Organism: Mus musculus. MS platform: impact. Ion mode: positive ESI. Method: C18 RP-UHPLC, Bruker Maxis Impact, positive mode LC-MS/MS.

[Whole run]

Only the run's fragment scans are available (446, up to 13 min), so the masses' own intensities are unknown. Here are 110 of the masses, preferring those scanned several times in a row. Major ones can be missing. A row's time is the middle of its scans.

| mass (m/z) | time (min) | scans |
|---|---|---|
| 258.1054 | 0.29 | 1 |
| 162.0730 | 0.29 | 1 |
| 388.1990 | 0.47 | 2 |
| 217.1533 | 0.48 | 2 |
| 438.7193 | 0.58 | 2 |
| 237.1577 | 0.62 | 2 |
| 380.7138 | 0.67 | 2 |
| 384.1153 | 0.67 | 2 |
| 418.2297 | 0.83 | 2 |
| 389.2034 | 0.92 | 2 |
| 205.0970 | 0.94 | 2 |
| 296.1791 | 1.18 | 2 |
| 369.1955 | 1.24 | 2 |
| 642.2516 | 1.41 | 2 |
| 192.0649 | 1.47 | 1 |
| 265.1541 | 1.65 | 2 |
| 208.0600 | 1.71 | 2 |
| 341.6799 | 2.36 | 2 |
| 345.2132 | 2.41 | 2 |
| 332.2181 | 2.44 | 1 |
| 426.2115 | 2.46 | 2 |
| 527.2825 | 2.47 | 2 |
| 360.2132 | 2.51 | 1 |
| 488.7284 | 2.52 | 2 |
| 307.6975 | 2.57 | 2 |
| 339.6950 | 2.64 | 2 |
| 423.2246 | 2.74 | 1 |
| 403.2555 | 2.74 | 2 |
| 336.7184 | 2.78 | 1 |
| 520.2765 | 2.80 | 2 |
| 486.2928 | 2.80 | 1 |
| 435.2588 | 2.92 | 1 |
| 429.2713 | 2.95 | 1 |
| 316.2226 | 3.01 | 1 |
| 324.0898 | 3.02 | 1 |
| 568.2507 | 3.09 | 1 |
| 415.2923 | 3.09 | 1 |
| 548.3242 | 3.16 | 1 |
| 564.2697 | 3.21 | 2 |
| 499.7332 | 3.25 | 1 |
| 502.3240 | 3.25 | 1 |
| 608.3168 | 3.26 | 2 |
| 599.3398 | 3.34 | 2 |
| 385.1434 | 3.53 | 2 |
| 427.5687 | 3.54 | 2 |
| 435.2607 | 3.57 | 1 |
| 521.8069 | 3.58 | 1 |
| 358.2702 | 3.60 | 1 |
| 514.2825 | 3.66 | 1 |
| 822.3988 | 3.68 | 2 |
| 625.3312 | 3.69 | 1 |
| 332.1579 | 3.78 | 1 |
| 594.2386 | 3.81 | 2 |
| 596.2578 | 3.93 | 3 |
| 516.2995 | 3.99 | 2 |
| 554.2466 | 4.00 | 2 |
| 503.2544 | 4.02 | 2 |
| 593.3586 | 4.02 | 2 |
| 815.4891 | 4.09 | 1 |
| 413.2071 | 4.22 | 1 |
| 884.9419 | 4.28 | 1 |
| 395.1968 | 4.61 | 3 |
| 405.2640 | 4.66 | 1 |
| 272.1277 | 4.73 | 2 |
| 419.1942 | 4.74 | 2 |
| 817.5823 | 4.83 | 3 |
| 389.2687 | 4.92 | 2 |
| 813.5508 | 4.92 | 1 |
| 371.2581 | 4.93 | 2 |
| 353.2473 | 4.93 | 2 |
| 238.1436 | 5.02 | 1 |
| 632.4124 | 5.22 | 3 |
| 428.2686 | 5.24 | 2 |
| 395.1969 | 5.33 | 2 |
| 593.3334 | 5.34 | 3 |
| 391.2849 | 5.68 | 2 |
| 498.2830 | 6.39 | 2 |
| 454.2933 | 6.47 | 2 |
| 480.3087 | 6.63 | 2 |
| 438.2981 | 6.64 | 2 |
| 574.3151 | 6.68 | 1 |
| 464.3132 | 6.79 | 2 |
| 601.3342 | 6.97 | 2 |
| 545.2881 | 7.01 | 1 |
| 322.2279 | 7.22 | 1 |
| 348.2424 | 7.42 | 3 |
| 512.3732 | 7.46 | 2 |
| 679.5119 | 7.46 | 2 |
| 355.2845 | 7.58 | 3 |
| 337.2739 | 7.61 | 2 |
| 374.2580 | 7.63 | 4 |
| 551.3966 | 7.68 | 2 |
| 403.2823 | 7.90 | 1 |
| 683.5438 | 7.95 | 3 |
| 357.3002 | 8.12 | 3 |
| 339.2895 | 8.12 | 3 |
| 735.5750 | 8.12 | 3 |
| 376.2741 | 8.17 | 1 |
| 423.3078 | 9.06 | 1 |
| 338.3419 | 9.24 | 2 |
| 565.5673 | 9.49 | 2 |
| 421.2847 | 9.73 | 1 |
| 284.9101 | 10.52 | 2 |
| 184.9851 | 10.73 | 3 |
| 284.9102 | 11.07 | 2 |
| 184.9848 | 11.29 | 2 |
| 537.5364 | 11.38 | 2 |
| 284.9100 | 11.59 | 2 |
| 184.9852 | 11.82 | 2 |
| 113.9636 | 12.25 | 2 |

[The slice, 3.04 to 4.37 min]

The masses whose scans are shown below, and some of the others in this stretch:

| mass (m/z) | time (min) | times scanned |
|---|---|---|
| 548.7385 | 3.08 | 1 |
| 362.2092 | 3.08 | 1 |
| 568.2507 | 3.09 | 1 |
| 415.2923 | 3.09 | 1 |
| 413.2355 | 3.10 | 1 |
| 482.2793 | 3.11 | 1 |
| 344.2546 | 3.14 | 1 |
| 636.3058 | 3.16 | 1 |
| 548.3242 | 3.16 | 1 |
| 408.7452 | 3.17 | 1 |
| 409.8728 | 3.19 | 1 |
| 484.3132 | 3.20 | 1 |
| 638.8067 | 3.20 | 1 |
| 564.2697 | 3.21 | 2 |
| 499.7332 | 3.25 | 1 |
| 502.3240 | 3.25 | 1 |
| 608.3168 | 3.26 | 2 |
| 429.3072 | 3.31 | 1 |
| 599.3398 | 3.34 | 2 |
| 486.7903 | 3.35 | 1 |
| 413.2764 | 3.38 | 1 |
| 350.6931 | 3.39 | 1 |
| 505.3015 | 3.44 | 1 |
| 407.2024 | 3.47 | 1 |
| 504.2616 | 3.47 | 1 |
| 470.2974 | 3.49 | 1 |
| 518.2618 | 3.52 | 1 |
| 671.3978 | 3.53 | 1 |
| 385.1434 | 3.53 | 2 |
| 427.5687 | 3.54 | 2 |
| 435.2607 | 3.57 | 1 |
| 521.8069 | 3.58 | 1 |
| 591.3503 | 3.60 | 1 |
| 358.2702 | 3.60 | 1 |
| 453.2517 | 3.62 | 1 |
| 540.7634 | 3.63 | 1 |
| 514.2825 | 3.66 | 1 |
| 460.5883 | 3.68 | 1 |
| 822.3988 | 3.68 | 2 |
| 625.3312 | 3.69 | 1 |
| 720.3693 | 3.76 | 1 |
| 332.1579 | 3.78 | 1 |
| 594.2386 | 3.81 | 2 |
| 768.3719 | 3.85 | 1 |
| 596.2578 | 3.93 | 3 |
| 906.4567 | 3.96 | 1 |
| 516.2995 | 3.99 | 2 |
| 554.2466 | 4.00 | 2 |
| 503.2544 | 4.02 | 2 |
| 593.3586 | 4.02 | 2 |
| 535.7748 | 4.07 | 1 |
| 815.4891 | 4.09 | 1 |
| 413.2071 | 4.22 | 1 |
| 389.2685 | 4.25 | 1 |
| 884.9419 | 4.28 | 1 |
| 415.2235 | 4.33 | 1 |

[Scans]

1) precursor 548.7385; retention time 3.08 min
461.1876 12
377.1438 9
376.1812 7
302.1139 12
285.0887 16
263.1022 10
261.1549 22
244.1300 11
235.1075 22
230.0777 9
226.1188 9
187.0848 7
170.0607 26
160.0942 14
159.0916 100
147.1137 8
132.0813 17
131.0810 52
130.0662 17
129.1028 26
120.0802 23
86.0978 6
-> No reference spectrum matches. No confident formula. By mass alone: 159.0916 C10H11N2+, 131.0810 C5H11N2O2+, 120.0802 C8H10N+. Possible markers: 159.0916 (tryptophan immonium), 120.0802 (phenylalanine immonium).

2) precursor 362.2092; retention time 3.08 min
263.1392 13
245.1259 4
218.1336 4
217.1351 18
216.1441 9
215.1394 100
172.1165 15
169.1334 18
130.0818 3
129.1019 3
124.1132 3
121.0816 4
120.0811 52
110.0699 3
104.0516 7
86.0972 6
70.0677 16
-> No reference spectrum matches. No confident formula. By mass alone: 169.1334 C9H17N2O+, 120.0811 C8H10N+. Possible markers: 120.0811 (phenylalanine immonium).

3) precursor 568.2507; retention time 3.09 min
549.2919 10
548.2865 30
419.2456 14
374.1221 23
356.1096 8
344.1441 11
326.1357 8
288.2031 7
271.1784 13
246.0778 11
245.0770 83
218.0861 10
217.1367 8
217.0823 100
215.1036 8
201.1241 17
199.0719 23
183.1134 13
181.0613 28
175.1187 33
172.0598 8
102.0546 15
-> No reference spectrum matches. No confident formula. By mass alone: 102.0546 C4H8NO2+.

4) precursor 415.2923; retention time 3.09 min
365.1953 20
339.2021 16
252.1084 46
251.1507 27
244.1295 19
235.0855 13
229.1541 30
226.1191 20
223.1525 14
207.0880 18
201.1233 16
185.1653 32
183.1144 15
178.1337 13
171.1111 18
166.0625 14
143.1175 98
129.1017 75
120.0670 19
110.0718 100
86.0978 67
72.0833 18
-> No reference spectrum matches. No confident formula. By mass alone: 143.1175 C7H15N2O+, 129.1017 C6H13N2O+.

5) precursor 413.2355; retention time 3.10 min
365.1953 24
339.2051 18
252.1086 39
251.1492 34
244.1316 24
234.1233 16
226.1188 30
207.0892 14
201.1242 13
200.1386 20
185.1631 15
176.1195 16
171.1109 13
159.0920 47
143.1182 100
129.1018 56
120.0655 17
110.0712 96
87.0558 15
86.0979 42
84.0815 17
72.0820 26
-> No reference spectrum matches. No confident formula. By mass alone: 159.0920 C10H11N2+, 143.1182 C7H15N2O+, 129.1018 C6H13N2O+, 120.0655 C4H10NO3+, 110.0712 C5H8N3+, 87.0558 C3H7N2O+. Possible markers: 159.0920 (tryptophan immonium), 110.0712 (histidine immonium).

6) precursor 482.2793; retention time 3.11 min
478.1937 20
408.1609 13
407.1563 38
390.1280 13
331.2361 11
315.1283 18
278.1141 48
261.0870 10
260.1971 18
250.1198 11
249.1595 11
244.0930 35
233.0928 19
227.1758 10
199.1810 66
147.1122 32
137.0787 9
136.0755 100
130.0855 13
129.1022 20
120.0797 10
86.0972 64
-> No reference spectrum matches. No confident formula. By mass alone: 147.1122 C6H15N2O2+, 136.0755 C8H10NO+, 129.1022 C6H13N2O+. Possible markers: 136.0755 (tyrosine immonium).

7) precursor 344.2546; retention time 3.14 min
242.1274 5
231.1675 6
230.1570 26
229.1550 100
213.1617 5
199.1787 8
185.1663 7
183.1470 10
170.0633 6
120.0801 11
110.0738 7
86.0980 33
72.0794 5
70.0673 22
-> Ion C17H34N3O4+, likely [M+H]+ of C17H33N3O4; structure open. A better scan would help confirm this. Estimated probability 0.71.
Assigned peaks:
120.0801: C8H10N+
229.1550: C11H21N2O3+ (C6H13NO lost)
Chance of each structure for C17H33N3O4 [M+H]+:
Leu-Val-Ile, CCC(C)C(NC(=O)C(NC(=O)C(N)CC(C)C)C(C)C)C(=O)O 15%
Ile-Val-Leu, CCC(C)C(N)C(=O)NC(C(=O)NC(CC(C)C)C(=O)O)C(C)C 5%
Leu-Val-Leu, CC(C)CC(N)C(=O)NC(C(=O)NC(CC(C)C)C(=O)O)C(C)C 4%
Val-Ile-Ile, CCC(C)C(NC(=O)C(NC(=O)C(N)C(C)C)C(C)CC)C(=O)O 4%
something else 72%

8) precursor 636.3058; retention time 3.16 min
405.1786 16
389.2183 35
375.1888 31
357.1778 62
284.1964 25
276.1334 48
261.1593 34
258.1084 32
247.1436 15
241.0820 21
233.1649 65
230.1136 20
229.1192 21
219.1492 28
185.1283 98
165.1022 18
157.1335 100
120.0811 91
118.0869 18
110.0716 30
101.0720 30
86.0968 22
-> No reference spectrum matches. No confident formula. By mass alone: 165.1022 C9H13N2O+, 157.1335 C8H17N2O+, 120.0811 C8H10N+, 110.0716 C5H8N3+, 86.0968 C5H12N+. Possible markers: 120.0811 (phenylalanine immonium), 110.0716 (histidine immonium), 86.0968 (leucine or isoleucine immonium).

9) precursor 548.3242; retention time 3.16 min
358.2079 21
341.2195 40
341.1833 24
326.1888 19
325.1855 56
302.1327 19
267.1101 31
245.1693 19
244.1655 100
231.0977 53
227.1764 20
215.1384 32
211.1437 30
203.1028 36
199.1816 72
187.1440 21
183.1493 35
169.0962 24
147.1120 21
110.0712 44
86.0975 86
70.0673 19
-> Ion formula probably C27H50NO8S+. The call may need more than this one scan.

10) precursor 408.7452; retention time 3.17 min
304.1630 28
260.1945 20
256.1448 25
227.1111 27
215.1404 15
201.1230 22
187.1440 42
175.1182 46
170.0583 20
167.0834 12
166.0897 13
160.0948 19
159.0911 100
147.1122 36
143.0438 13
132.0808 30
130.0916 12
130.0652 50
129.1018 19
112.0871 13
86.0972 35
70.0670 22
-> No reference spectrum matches. No confident formula. By mass alone: 159.0911 C10H11N2+, 147.1122 C6H15N2O2+, 132.0808 C9H10N+, 130.0652 C9H8N+, 129.1018 C6H13N2O+, 112.0871 C5H10N3+. Possible markers: 159.0911 (tryptophan immonium), 130.0652 (indole methylene).

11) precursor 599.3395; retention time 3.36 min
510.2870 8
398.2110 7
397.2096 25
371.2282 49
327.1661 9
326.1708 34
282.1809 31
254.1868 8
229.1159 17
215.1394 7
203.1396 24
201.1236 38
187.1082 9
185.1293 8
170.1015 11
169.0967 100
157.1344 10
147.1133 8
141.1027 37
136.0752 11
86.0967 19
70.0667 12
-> Ion C27H47N6O9+, likely [M+H]+ of C27H46N6O9; structure open. Estimated probability 0.95. Likely class: Polypeptides.
Assigned peaks:
86.0967: C5H12N+
136.0752: C8H10NO+
141.1027: C7H13N2O+
147.1133: C6H15N2O2+
157.1344: C8H17N2O+
169.0967: C8H13N2O2+
185.1293: C9H17N2O2+
187.1082: C8H15N2O3+
201.1236: C9H17N2O3+
203.1396: C9H19N2O3+
215.1394: C10H19N2O3+
229.1159: C8H15N5O3+•
254.1868: C13H24N3O2+
282.1809: C14H24N3O3+
326.1708: C15H24N3O5+
327.1661: C14H23N4O5+
397.2096: C20H31NO7+•

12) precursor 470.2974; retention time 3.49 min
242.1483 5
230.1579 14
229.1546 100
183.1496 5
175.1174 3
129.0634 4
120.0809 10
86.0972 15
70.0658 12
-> Ion formula C22H40N5O6+; adduct and structure open. Estimated probability 0.96.
Assigned peaks:
70.0658: C4H8N+
86.0972: C5H12N+
120.0809: C8H10N+
183.1496: C10H19N2O+
229.1546: C11H21N2O3+

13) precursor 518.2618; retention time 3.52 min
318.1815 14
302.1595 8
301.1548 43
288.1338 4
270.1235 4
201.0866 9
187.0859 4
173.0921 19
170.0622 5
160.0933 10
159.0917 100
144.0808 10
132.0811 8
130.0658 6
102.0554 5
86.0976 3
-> Ion C25H36N5O7+, likely [M+H]+ of C25H35N5O7; structure open. Estimated probability 0.96.
Assigned peaks:
102.0554: C4H8NO2+
130.0658: C9H8N+
132.0811: C9H10N+
144.0808: C10H10N+
159.0917: C10H11N2+
173.0921: C7H13N2O3+
187.0859: C11H11N2O+
201.0866: C8H13N2O4+
301.1548: C17H21N2O3+
318.1815: C17H24N3O3+

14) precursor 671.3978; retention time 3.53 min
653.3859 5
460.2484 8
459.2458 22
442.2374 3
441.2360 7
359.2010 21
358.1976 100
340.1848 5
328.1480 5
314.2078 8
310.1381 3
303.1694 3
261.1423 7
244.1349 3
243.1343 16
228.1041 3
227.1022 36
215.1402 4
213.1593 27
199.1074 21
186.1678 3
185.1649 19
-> Ion C31H55N6O10+, likely [M+H]+ of C31H54N6O10; structure open. Estimated probability 0.93.
Assigned peaks:
185.1649: C10H21N2O+
199.1074: C9H15N2O3+
213.1593: C11H21N2O2+
227.1022: C10H15N2O4+
314.2078: C15H28N3O4+
358.1976: C16H28N3O6+
653.3859: C31H53N6O9+ (H2O lost)

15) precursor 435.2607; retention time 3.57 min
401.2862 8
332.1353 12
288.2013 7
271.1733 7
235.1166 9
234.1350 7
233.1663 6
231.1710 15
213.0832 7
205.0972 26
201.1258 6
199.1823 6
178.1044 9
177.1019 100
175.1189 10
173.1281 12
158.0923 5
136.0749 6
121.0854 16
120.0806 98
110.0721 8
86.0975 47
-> Ion C22H35N4O5+, likely [M+H]+ of C22H34N4O5; structure open. Estimated probability 0.95.
Assigned peaks:
110.0721: C5H8N3+
120.0806: C8H10N+
136.0749: C8H10NO+
158.0923: C6H12N3O2+
173.1281: C8H17N2O2+
175.1189: C6H15N4O2+
177.1019: C10H13N2O+
205.0972: C11H13N2O2+
231.1710: C11H23N2O3+
332.1353: C17H20N2O5+•
Chance of each structure for C22H34N4O5 [M+H]+:
CC(C)CC(NC(=O)C(Cc1ccccc1)NC(=O)CN)C(=O)NC(C(=O)O)C(C)C (in silico) 18%
something else 82%

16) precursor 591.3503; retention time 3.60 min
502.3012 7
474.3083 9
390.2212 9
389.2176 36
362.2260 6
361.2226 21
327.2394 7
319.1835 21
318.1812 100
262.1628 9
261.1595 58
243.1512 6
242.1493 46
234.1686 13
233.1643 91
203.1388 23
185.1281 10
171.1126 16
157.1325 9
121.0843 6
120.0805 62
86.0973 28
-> Ion C29H47N6O7+, likely [M+H]+ of C29H46N6O7; structure open. Estimated probability 0.99.
Assigned peaks:
86.0973: C5H12N+
120.0805: C8H10N+
157.1325: C8H17N2O+
171.1126: C8H15N2O2+
185.1281: C9H17N2O2+
203.1388: C9H19N2O3+
233.1643: C14H21N2O+
242.1493: C11H20N3O3+
261.1595: C15H21N2O2+
318.1812: C17H24N3O3+
327.2394: C16H31N4O3+
389.2176: C20H29N4O4+
502.3012: C26H40N5O5+ (C3H7NO2 lost)

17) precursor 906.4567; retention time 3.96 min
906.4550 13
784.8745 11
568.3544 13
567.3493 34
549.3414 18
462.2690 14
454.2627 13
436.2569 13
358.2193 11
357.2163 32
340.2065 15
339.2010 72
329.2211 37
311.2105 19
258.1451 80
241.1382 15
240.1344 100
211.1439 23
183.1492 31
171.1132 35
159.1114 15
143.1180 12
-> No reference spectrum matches. No confident formula. By mass alone: 171.1132 C8H15N2O2+, 143.1180 C7H15N2O+.

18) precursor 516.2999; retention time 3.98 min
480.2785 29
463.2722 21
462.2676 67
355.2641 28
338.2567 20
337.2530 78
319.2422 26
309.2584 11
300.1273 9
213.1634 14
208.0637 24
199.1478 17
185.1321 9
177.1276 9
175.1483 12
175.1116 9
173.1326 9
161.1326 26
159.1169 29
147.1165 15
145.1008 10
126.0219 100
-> Ion C26H46NO7S+, likely [M+H]+ of C26H45NO7S; structure open. Estimated probability 0.99. Likely class: Steroids and steroid derivatives.
Assigned peaks:
126.0219: C2H8NO3S+
145.1008: C11H13+
147.1165: C11H15+
159.1169: C12H15+
161.1326: C12H17+
173.1326: C13H17+
175.1116: C12H15O+
175.1483: C13H19+
177.1276: C12H17O+
185.1321: C14H17+
199.1478: C15H19+
208.0637: C7H14NO4S+
213.1634: C16H21+
300.1273: C14H22NO4S+
309.2584: C23H33+
319.2422: C24H31+
337.2530: C24H33O+
355.2641: C24H35O2+
462.2676: C26H40NO4S+ (3 H2O lost)
480.2785: C26H42NO5S+ (2 H2O lost)

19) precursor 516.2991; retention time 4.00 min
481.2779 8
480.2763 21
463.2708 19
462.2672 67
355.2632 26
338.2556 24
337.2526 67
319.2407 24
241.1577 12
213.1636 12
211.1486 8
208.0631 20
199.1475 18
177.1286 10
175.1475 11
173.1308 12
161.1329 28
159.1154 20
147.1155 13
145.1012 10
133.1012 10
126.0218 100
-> Ion C26H46NO7S+, likely [M+H]+ of C26H45NO7S; structure open. Estimated probability 0.99.
Assigned peaks:
126.0218: C2H8NO3S+
133.1012: C10H13+
145.1012: C11H13+
161.1329: C12H17+
175.1475: C13H19+
199.1475: C15H19+
208.0631: C7H14NO4S+
211.1486: C16H19+
213.1636: C16H21+
241.1577: C17H21O+
319.2407: C24H31+
337.2526: C24H33O+
355.2632: C24H35O2+
462.2672: C26H40NO4S+ (3 H2O lost)
480.2763: C26H42NO5S+ (2 H2O lost)

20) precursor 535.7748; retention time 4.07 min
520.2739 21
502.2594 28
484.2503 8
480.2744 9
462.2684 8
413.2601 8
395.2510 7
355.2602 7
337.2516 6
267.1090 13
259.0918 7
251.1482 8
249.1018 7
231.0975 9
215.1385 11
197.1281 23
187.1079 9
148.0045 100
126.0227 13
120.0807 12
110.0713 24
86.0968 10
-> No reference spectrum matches. No confident formula. By mass alone: 120.0807 C8H10N+, 110.0713 C5H8N3+, 86.0968 C5H12N+. Possible markers: 110.0713 (histidine immonium).

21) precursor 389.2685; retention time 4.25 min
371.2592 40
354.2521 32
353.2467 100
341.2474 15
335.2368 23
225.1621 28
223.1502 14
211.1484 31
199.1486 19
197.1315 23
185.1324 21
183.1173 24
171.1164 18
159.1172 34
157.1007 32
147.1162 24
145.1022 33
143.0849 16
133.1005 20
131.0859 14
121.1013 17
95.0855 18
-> Level 2: 3alpha,6beta,7beta,12alpha-Tetrahydroxy-5beta-cholan-24-oic Acid | C24H40O6 | [M+H-2H2O]+ | CC(CCC(=O)O)C1CCC2C3C(O)C(O)C4CC(O)CCC4(C)C3CC(O)C12C The spectrum does not separate it from 1beta-Hydroxycholic acid (CC(CCC(=O)O)C1CCC2C3C(O)CC4CC(O)CC(O)C4(C)C3CC(O)C12C).
Assigned peaks:
95.0855: C7H11+
121.1013: C9H13+
131.0859: C10H11+
133.1005: C10H13+
143.0849: C11H11+
147.1162: C11H15+
157.1007: C12H13+
159.1172: C12H15+
171.1164: C13H15+
183.1173: C14H15+
185.1324: C14H17+
197.1315: C15H17+ (C9H20O4 lost)
199.1486: C15H19+ (C9H18O4 lost)
211.1484: C16H19+ (C8H18O4 lost)
335.2368: C24H31O+ (3 H2O lost)
353.2467: C24H33O2+ (2 H2O lost)
371.2592: C24H35O3+ (H2O lost)

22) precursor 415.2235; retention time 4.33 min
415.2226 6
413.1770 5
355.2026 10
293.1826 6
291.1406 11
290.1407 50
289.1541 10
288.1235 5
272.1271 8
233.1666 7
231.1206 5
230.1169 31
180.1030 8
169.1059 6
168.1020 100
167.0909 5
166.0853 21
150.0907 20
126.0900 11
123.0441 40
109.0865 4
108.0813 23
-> Ion formula C23H31N2O5+; adduct and structure open. Estimated probability 0.93.
Assigned peaks:
108.0813: C7H10N+
123.0441: C7H7O2+
150.0907: C9H12NO+
166.0853: C9H12NO2+
168.1020: C9H14NO2+
230.1169: C14H16NO2+ (C9H15NO3 lost)
272.1271: C16H18NO3+ (C7H13NO2 lost)
288.1235: C16H18NO4+ (C7H13NO lost)
289.1541: C16H21N2O3+ (C7H10O2 lost)
355.2026: C21H27N2O3+ (C2H4O2 lost)
415.2226: precursor

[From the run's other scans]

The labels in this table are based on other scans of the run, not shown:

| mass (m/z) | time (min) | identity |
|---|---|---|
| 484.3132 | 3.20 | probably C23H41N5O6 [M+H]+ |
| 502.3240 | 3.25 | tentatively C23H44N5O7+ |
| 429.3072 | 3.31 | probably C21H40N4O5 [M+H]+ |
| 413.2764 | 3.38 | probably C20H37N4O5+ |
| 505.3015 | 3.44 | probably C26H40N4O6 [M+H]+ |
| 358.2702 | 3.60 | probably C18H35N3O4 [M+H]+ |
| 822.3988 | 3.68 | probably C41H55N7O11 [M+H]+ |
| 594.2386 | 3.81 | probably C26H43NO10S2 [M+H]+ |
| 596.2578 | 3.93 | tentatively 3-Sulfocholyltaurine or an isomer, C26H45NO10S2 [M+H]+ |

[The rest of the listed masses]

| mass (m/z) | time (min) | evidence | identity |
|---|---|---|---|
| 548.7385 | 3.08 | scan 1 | unknown |
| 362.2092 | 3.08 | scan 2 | unknown |
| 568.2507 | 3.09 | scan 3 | unknown |
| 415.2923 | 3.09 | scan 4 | unknown |
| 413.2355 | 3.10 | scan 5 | unknown |
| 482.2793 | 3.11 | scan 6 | unknown |
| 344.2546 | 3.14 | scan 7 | probably C17H33N3O4 [M+H]+ |
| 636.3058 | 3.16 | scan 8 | unknown |
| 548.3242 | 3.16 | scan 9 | tentatively C27H50NO8S+ |
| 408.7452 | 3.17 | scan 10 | unknown |
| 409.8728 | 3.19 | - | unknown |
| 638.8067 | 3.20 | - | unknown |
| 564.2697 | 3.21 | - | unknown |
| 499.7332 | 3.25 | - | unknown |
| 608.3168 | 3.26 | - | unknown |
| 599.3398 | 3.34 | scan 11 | probably C27H46N6O9 [M+H]+ |
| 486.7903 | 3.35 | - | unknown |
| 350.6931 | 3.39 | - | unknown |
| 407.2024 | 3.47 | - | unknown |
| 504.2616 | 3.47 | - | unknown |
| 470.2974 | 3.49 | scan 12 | C22H40N5O6+ |
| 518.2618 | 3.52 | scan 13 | probably C25H35N5O7 [M+H]+ |
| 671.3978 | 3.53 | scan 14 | probably C31H54N6O10 [M+H]+ |
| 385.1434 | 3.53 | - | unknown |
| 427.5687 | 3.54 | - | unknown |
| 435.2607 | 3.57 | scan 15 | probably C22H34N4O5 [M+H]+ |
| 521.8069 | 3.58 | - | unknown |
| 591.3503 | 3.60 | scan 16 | probably C29H46N6O7 [M+H]+ |
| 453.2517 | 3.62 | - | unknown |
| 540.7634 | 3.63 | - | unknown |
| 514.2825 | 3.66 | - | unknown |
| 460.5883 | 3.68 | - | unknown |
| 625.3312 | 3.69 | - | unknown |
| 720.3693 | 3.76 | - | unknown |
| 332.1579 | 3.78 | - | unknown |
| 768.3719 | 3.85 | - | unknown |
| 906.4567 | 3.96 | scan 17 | unknown |
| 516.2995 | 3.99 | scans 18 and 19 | probably C26H45NO7S [M+H]+ |
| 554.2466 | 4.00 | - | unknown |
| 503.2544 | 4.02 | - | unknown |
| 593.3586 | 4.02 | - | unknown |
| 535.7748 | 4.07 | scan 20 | unknown |
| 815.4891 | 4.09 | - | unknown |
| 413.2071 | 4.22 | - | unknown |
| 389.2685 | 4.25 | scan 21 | putatively 3alpha,6beta,7beta,12alpha-Tetrahydroxy-5beta-cholan-24-oic Acid or an isomer, C24H40O6 [M+H-2H2O]+ |
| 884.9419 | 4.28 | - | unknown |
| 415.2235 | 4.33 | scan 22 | C23H31N2O5+ |